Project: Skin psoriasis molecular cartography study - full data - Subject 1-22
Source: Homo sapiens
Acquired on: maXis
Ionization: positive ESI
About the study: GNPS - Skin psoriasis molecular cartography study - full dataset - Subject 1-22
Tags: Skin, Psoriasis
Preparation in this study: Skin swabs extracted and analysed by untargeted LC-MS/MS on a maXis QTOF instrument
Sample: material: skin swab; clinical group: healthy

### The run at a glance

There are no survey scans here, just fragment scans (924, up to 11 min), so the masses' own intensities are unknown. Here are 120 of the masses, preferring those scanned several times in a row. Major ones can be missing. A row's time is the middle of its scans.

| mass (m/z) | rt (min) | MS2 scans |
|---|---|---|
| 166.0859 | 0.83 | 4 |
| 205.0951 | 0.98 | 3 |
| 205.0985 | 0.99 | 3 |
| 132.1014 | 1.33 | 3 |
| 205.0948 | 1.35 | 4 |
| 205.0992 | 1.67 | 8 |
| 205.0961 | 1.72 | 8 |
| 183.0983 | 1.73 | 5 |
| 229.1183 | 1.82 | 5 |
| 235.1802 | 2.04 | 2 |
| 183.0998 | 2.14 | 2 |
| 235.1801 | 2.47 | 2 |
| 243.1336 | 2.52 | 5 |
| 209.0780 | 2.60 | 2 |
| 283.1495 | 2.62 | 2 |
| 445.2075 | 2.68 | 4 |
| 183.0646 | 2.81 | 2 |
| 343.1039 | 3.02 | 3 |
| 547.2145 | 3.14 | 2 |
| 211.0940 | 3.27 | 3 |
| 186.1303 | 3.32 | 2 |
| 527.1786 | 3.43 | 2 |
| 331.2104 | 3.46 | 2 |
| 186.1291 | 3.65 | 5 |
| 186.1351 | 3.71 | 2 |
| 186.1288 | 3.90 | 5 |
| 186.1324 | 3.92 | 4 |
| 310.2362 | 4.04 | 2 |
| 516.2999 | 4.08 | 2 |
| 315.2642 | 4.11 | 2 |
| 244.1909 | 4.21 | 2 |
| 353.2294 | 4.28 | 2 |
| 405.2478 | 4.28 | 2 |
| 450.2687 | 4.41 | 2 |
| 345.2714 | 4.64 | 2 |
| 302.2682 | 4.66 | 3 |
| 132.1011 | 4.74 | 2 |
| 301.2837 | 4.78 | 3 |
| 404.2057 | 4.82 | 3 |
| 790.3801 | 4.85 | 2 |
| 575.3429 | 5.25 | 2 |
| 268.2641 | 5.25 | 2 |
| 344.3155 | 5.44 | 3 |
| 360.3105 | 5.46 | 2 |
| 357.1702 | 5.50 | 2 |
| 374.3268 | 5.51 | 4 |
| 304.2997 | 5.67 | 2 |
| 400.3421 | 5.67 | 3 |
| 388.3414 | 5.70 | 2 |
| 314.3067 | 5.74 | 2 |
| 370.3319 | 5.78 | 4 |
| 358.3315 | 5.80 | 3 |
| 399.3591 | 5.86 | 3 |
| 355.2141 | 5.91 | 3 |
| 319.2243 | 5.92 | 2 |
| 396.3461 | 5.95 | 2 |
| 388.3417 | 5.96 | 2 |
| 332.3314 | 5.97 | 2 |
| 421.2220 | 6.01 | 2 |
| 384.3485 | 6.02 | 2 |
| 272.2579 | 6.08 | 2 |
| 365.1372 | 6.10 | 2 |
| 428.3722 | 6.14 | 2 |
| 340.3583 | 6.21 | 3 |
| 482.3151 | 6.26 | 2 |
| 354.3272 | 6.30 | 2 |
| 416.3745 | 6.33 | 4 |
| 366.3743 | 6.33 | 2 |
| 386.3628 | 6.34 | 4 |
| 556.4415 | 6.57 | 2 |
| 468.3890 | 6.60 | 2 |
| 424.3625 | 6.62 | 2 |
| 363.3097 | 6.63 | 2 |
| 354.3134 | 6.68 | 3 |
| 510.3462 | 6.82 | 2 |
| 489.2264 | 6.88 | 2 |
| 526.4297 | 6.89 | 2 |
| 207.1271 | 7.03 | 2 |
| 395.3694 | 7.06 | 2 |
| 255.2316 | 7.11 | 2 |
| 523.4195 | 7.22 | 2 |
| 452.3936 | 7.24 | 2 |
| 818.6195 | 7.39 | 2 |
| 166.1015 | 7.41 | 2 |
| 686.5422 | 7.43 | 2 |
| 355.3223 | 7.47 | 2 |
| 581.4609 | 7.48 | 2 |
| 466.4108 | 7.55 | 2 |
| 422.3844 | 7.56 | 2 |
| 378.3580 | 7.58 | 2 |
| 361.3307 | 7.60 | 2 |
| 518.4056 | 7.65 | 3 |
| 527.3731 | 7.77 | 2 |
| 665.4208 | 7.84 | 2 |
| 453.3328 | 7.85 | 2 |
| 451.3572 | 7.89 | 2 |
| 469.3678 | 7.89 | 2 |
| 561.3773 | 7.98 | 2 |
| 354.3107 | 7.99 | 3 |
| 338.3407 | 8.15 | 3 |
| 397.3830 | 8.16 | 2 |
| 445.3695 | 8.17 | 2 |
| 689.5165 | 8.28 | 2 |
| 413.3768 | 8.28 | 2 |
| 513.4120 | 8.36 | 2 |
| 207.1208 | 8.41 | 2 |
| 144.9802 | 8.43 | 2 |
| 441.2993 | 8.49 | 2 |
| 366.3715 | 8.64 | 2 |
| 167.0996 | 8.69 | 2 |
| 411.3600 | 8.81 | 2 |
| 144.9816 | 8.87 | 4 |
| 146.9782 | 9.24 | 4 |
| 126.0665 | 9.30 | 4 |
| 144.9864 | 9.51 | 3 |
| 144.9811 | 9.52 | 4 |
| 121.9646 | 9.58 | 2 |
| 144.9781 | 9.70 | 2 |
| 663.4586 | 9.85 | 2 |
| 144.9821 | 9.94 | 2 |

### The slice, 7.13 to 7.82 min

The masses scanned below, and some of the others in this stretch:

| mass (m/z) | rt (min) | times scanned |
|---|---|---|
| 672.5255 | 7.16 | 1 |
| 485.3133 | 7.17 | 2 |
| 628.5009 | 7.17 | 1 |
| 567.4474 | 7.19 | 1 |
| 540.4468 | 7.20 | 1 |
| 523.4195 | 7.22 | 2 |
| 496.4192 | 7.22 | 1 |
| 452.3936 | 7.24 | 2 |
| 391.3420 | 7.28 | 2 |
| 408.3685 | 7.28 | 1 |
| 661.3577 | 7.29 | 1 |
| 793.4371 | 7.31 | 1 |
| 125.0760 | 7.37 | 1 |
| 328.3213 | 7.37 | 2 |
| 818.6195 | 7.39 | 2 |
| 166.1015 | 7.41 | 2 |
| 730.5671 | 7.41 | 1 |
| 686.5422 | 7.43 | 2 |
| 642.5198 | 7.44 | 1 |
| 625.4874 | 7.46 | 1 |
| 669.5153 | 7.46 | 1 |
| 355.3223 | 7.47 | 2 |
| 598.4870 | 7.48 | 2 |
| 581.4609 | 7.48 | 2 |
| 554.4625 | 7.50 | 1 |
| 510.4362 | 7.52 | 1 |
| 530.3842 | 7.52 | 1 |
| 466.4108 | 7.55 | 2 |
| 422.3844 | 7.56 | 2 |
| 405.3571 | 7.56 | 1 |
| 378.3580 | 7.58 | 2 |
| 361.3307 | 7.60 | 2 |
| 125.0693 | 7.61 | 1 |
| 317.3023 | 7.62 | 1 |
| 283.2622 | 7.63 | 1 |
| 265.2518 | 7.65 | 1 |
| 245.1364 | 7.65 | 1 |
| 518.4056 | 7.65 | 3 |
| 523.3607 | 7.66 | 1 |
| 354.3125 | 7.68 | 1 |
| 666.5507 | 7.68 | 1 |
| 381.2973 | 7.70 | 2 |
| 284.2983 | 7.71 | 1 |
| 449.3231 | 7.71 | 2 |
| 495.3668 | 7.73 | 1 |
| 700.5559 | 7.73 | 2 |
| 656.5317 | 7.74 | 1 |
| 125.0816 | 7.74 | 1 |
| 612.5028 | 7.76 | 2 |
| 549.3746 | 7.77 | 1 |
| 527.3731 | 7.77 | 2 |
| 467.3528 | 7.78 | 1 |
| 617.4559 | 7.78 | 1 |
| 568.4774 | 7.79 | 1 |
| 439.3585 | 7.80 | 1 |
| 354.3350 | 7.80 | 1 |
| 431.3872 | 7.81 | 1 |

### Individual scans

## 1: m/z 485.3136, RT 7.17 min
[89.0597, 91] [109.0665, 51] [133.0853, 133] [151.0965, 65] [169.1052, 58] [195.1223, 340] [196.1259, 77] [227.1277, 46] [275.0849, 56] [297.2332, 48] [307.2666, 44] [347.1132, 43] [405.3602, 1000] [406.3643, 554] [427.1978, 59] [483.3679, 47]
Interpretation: C23H49O8S+; most likely C23H48O8S as [M+H]+. No structure assigned. (p = 0.94). Class: Organic sulfuric acids and derivatives.
Peak assignments: 89.0597 = C4H9O2+; 133.0853 = C6H13O3+; 151.0965 = C6H15O4+; 169.1052 = C10H17S+; 195.1223 = C8H19O5+; 227.1277 = C12H19O4+; 405.3602 = C23H49O5+ (loss of SO3)
Candidates for C23H48O8S [M+H]+, with the chance of each: CCCCCCCCCCCCCCCOCCOCCOCCOCCOS(=O)(=O)O, p=0.52; something else, p=0.48

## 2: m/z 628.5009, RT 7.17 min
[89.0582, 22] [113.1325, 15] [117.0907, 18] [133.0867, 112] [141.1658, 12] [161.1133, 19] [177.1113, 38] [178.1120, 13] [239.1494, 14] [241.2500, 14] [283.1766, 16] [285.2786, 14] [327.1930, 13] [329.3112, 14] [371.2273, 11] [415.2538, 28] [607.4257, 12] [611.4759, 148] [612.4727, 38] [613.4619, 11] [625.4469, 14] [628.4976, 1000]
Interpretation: C32H70NO10+; most likely C32H66O10 as [M+NH4]+. No structure assigned. (p = 0.92). Class: Organooxygen compounds.
Peak assignments: 113.1325 = C8H17+; 117.0907 = C6H13O2+; 133.0867 = C6H13O3+; 177.1113 = C8H17O4+; 239.1494 = C10H23O6+; 283.1766 = C12H27O7+; 285.2786 = C18H37O2+; 371.2273 = C16H35O9+; 415.2538 = C18H39O10+; 611.4759 = C32H67O10+ (loss of NH3); 628.4976 = C32H70NO10+ precursor
Candidates for C32H66O10 [M+NH4]+, with the chance of each: CCCCCCCCCCCCCCOCCOCCOCCOCCOCCOCCOCCOCCOCCO, p=0.47; something else, p=0.53

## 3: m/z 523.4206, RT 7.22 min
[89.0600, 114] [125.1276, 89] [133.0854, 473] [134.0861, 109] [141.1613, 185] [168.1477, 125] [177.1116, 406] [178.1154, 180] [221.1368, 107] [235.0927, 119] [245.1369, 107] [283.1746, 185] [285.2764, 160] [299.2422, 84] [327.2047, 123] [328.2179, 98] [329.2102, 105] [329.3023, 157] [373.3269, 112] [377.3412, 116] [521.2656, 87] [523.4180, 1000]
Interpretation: C28H59O8+; most likely C28H58O8 as [M+H]+. No structure assigned.

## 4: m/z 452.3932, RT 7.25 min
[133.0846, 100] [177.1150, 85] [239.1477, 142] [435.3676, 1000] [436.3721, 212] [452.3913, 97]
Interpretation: Tentatively CCCCCCCCCCCCCCOCCOCCOCCOCCOCCO or a related isomer (C24H50O6, [M+NH4]+). (p = 0.65). Class: Organooxygen compounds.
Peak assignments: 239.1477 = C10H23O6+; 435.3676 = C24H51O6+ (loss of NH3); 452.3913 = C24H54NO6+ precursor

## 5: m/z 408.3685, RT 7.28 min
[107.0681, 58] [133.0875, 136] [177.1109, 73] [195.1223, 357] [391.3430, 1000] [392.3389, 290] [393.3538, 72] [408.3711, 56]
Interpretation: The ion is C22H50NO5+. (p = 1.00). Class: Organooxygen compounds.
Peak assignments: 195.1223 = C8H19O5+; 391.3430 = C22H47O5+ (loss of NH3); 392.3389 = C21H46NO5+ (loss of CH4); 408.3711 = C22H50NO5+ precursor

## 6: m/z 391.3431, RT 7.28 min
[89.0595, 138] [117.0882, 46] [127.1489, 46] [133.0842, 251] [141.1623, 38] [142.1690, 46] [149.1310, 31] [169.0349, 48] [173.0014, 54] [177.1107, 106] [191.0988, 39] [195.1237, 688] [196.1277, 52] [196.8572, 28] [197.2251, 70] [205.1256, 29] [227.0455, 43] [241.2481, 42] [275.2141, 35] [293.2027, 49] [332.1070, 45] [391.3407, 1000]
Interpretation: C22H47O5+; most likely C22H46O5 as [M+H]+. No structure assigned. (p = 0.89). Class: Organooxygen compounds. This scan alone may not settle the call.
Peak assignments: 127.1489 = C9H19+; 195.1237 = C8H19O5+; 197.2251 = C14H29+; 391.3407 = C22H47O5+ precursor
Candidates for C22H46O5 [M+H]+, with the chance of each: 2-[2-[2-(2-tetradecoxyethoxy)ethoxy]ethoxy]ethanol, CCCCCCCCCCCCCCOCCOCCOCCOCCO, p=0.47; something else, p=0.53

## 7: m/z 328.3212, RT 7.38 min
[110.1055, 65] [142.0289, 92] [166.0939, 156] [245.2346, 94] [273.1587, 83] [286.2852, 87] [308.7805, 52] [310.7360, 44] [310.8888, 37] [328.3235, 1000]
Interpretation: The ion is C20H42NO2+.

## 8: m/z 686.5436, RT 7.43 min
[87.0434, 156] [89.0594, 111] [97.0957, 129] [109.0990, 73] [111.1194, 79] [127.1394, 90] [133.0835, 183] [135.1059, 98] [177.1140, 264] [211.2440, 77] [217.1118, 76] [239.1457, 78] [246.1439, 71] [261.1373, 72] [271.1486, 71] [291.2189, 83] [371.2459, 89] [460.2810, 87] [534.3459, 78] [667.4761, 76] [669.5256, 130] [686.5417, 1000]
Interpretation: Tentative composition C35H76NO11+. This scan alone may not settle the call.

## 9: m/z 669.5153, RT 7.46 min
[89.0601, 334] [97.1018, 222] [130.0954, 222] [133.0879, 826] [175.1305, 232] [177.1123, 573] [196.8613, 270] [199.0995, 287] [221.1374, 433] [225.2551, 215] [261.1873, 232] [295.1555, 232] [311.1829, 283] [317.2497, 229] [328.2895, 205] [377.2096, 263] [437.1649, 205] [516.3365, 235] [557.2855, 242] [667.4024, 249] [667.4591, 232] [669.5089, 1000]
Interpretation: Tentative composition C35H73O11+. Some main peaks are unassigned, so the spectrum may be mixed.

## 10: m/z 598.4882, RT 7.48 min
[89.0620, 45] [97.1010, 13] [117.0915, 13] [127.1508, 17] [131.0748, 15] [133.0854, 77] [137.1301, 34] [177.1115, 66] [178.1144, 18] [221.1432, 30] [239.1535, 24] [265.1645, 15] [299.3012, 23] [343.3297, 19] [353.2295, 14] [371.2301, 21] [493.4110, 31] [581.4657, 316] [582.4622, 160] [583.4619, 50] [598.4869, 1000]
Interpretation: C31H68NO9+; most likely C31H64O9 as [M+NH4]+. No structure assigned. (p = 0.77).
Peak assignments: 97.1010 = C7H13+; 117.0915 = C6H13O2+; 265.1645 = C12H25O6+; 371.2301 = C16H35O9+; 493.4110 = C27H57O7+; 581.4657 = C31H65O9+ (loss of NH3); 598.4869 = C31H68NO9+ precursor
Candidates for C31H64O9 [M+NH4]+, with the chance of each: CCCCCCCCCCCCCCCOCCOCCOCCOCCOCCOCCOCCOCCO, p=0.51; something else, p=0.49

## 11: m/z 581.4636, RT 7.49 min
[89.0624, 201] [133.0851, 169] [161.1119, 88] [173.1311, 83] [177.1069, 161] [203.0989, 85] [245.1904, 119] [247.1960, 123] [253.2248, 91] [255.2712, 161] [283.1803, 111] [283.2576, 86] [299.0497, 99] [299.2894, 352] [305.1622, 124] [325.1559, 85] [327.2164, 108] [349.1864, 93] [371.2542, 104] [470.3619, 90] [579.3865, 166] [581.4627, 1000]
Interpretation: Comes out with scan 10, and together they fit one molecule, C31H64O9, as [M+NH4]+ there and [M+H]+ here. So this ion is probably C31H65O9+.

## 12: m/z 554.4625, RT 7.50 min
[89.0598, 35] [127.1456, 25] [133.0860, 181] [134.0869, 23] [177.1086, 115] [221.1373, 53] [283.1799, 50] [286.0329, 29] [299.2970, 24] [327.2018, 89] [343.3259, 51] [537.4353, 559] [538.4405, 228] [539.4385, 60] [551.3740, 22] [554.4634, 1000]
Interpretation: The ion is C29H64NO8+. Another ion of the same compound would help confirm this. (p = 0.91).
Peak assignments: 327.2018 = C14H31O8+; 537.4353 = C29H61O8+ (loss of NH3); 554.4634 = C29H64NO8+ precursor

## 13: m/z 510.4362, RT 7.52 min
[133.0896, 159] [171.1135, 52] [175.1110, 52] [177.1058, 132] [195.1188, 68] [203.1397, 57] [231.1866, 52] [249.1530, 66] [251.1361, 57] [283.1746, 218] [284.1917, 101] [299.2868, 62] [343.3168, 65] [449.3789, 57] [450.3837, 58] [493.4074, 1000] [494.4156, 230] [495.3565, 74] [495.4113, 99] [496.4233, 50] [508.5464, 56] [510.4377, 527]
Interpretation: The ion is C27H60NO7+. Another ion of the same compound would help confirm this. (p = 0.93).
Peak assignments: 175.1110 = C12H15O+; 283.1746 = C12H27O7+; 493.4074 = C27H57O7+ (loss of NH3); 510.4377 = C27H60NO7+ precursor

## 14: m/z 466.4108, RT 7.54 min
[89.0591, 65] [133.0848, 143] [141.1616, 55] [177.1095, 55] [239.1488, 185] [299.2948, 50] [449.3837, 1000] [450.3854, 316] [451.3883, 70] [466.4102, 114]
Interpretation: Tentative composition C25H56NO6+. Another ion of the same compound would help confirm this. (p = 0.78).
Peak assignments: 239.1488 = C10H23O6+; 449.3837 = C25H53O6+ (loss of NH3); 466.4102 = C25H56NO6+ precursor

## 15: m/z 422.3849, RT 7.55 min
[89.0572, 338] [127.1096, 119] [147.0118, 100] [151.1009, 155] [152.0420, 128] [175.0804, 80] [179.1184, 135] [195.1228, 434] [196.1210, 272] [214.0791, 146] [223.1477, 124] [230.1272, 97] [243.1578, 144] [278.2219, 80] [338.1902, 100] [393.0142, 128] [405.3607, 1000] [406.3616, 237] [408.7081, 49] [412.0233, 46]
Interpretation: Tentative composition C23H52NO5+. This scan alone may not settle the call.

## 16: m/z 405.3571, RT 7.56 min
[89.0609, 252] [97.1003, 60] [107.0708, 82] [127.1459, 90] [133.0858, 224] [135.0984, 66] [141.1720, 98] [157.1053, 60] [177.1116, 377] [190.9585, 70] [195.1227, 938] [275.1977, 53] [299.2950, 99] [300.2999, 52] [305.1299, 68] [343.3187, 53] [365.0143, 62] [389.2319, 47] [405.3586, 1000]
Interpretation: Tentatively 2-[2-[2-(2-pentadecoxyethoxy)ethoxy]ethoxy]ethanol, CCCCCCCCCCCCCCCOCCOCCOCCOCCO or a related isomer (C23H48O5, [M+H]+). (p = 0.63). Class: Organooxygen compounds.
Peak assignments: 97.1003 = C7H13+; 107.0708 = C4H11O3+; 195.1227 = C8H19O5+; 299.2950 = C19H39O2+; 343.3187 = C21H43O3+ (loss of C2H6O2); 405.3586 = C23H49O5+ precursor

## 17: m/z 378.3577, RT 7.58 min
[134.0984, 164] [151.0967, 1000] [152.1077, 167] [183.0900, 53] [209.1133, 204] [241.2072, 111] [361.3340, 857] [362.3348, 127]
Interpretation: The ion is C21H48NO4+. This scan alone may not settle the call.

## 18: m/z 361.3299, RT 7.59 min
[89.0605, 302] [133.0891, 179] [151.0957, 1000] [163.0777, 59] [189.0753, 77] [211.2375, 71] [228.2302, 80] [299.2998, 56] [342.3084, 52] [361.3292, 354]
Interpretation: C21H45O4+; most likely C21H44O4 as [M+H]+. No structure assigned. This scan alone may not settle the call. (p = 0.87).
Peak assignments: 151.0957 = C6H15O4+; 361.3292 = C21H45O4+ precursor
Candidates for C21H44O4 [M+H]+, with the chance of each: 2-[2-(2-pentadecoxyethoxy)ethoxy]ethanol, CCCCCCCCCCCCCCCOCCOCCOCCO, p=0.35; 1-[2-[2-(2-heptoxyethoxy)ethoxy]ethoxy]octane, CCCCCCCCOCCOCCOCCOCCCCCCC, p=0.03; 2-[2-[2-(2-methyltetradecan-3-yloxy)ethoxy]ethoxy]ethanol, CCCCCCCCCCCC(OCCOCCOCCO)C(C)C, p=0.03; 1-[2-[2-(2-pentoxyethoxy)ethoxy]ethoxy]decane, CCCCCCCCCCOCCOCCOCCOCCCCC, p=0.03; something else, p=0.56

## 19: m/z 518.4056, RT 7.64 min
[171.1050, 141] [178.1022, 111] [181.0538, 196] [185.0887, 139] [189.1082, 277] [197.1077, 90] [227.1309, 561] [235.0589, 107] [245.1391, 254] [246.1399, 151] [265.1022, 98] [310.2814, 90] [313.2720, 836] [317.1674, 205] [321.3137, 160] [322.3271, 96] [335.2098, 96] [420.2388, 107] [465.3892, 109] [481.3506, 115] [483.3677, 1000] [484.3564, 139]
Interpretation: The ion is C28H56NO7+. (p = 0.98). Class: Glycerolipids. This scan alone may not settle the call.
Peak assignments: 171.1050 = C12H13N+•; 227.1309 = C15H17NO+•; 245.1391 = C12H21O5+; 313.2720 = C19H37O3+; 321.3137 = C22H41O+; 483.3677 = C28H51O6+ (loss of H2O + NH3)

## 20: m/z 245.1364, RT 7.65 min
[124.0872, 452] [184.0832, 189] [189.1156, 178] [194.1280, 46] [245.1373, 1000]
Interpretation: The ion is C12H21O5+. May be an in-source fragment. (p = 0.95)

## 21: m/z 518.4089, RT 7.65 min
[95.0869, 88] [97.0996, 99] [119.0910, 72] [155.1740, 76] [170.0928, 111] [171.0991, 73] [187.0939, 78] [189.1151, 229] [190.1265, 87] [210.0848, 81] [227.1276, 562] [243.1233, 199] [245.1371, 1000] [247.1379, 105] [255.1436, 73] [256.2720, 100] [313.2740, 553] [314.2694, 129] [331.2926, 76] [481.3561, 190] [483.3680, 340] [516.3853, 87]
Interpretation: The ion is C28H56NO7+. (p = 0.98). Class: Glycerolipids. This scan alone may not settle the call.
Peak assignments: 189.1151 = C12H15NO+•; 227.1276 = C12H19O4+; 243.1233 = C12H19O5+; 245.1371 = C12H21O5+; 255.1436 = C10H23O7+; 313.2740 = C19H37O3+; 314.2694 = C18H36NO3+; 483.3680 = C28H51O6+ (loss of H2O + NH3)

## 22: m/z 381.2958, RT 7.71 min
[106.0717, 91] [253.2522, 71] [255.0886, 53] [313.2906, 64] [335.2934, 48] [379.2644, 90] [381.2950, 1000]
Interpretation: The ion is C21H42NaO4+. Another ion of the same compound would help confirm this.

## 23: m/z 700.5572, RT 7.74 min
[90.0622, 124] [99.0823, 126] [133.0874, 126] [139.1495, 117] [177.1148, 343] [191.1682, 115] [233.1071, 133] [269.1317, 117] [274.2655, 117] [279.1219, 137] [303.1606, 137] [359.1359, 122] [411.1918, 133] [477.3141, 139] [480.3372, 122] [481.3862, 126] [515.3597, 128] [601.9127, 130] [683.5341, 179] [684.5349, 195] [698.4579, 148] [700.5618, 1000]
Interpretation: Tentative composition C36H78NO11+. This scan alone may not settle the call.

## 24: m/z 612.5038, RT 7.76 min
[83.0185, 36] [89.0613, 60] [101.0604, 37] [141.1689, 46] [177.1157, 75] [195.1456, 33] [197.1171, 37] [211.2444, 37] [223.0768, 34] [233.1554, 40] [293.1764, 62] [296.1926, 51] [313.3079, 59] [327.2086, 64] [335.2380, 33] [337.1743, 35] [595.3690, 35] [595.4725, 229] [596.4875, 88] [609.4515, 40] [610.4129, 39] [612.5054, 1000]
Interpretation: Tentative composition C32H70NO9+. This scan alone may not settle the call.

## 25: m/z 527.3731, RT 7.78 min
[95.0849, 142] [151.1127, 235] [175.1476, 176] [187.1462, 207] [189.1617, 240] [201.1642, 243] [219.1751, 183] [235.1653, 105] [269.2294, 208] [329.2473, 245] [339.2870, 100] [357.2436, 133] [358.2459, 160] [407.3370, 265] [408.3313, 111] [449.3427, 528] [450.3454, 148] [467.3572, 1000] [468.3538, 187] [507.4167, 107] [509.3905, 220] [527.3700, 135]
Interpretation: Tentative composition C33H51O5+. Some main peaks are unassigned, so the spectrum may be mixed.

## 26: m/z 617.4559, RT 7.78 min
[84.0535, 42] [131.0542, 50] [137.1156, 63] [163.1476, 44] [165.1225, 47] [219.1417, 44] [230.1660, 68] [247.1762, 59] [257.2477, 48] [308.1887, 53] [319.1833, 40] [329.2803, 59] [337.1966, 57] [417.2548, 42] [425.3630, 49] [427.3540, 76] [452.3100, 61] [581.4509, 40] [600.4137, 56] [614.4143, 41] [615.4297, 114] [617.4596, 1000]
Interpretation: Tentative composition C32H66NaO9+. Another ion of the same compound would help confirm this.

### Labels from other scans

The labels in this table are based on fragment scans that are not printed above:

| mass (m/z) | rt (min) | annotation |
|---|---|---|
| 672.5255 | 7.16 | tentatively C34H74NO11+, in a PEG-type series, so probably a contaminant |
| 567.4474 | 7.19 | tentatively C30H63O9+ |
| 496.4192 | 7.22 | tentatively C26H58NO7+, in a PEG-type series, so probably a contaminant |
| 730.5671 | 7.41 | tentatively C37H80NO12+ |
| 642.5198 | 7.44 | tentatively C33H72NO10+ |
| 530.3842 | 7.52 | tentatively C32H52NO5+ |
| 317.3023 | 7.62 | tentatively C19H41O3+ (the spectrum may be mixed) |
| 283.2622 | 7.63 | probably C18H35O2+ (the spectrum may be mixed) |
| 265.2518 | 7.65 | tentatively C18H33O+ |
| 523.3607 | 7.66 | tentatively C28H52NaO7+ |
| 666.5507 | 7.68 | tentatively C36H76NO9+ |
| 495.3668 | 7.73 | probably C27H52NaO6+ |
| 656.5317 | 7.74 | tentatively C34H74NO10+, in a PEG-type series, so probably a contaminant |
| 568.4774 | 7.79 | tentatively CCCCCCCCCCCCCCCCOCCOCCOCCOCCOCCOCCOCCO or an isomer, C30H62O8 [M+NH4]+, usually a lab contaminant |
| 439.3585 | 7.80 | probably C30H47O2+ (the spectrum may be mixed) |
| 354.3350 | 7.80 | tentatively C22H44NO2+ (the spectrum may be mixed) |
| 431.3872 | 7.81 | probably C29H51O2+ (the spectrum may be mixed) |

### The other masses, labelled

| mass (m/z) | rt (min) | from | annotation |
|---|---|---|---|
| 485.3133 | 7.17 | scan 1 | probably C23H48O8S [M+H]+ |
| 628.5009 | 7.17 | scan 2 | probably C32H66O10 [M+NH4]+, in a PEG-type series, so probably a contaminant |
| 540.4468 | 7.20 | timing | probably [M+NH4]+ of the molecule that gives 523.4195 (C28H58O8) |
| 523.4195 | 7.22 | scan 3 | probably C28H58O8 [M+H]+ |
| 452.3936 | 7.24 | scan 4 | tentatively CCCCCCCCCCCCCCOCCOCCOCCOCCOCCO or an isomer, C24H50O6 [M+NH4]+, usually a lab contaminant |
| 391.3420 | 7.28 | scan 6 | probably C22H46O5 [M+H]+ |
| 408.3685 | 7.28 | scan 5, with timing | probably [M+NH4]+ of the molecule that gives 391.3420 (C22H46O5) |
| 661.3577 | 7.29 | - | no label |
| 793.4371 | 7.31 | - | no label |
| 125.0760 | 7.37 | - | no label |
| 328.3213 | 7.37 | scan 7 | probably C20H42NO2+ |
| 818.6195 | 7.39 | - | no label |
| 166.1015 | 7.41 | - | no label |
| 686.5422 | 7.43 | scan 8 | tentatively C35H76NO11+ |
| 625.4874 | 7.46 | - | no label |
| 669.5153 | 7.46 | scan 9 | tentatively C35H73O11+ (the spectrum may be mixed) |
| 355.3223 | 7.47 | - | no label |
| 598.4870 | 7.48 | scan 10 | probably C31H64O9 [M+NH4]+, in a PEG-type series, so probably a contaminant |
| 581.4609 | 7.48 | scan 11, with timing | probably [M+H]+ of the molecule that gives 598.4870 (C31H64O9), in a PEG-type series, so probably a contaminant |
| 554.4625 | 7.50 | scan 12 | probably C29H64NO8+, in a PEG-type series, so probably a contaminant |
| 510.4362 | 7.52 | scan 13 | probably C27H60NO7+, in a PEG-type series, so probably a contaminant |
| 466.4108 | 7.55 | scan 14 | tentatively C25H56NO6+, in a PEG-type series, so probably a contaminant |
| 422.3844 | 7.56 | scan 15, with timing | probably [M+NH4]+ of the molecule that gives 405.3571 (C23H48O5), usually a lab contaminant |
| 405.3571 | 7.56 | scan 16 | tentatively 2-[2-[2-(2-pentadecoxyethoxy)ethoxy]ethoxy]ethanol or an isomer, C23H48O5 [M+H]+, usually a lab contaminant |
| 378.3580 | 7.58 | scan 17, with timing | probably [M+NH4]+ of the molecule that gives 361.3307 (C21H44O4) |
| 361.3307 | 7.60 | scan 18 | probably C21H44O4 [M+H]+ |
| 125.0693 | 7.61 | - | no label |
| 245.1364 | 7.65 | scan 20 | probably C12H21O5+ |
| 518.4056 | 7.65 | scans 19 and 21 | probably C28H56NO7+ |
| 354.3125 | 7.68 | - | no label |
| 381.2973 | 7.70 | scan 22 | probably C21H42NaO4+ |
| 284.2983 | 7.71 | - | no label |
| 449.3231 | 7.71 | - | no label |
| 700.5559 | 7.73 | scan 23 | tentatively C36H78NO11+, in a PEG-type series, so probably a contaminant |
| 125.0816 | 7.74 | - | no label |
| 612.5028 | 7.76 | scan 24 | tentatively C32H70NO9+, in a PEG-type series, so probably a contaminant |
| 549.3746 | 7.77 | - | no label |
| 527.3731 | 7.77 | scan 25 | tentatively C33H51O5+ (the spectrum may be mixed) |
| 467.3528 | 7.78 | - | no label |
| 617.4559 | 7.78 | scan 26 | tentatively C32H66NaO9+ |

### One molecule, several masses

- At 7.22 min, 2 masses probably come from one molecule, C28H58O8: 523.4195 [M+H]+ and 540.4468 [M+NH4]+.
- At 7.28 min, 2 masses probably come from one molecule, C22H46O5: 391.3420 [M+H]+ and 408.3685 [M+NH4]+.
- At 7.48 min, 2 masses probably come from one molecule, C31H64O9, in a PEG-type series, so probably a contaminant: 598.4870 [M+NH4]+ and 581.4609 [M+H]+.
- At 7.56 min, 2 masses probably come from one molecule, tentatively 2-[2-[2-(2-pentadecoxyethoxy)ethoxy]ethoxy]ethanol or an isomer (C23H48O5), usually a lab contaminant: 405.3571 [M+H]+ and 422.3844 [M+NH4]+.
- At 7.60 min, 2 masses probably come from one molecule, C21H44O4: 361.3307 [M+H]+ and 378.3580 [M+NH4]+.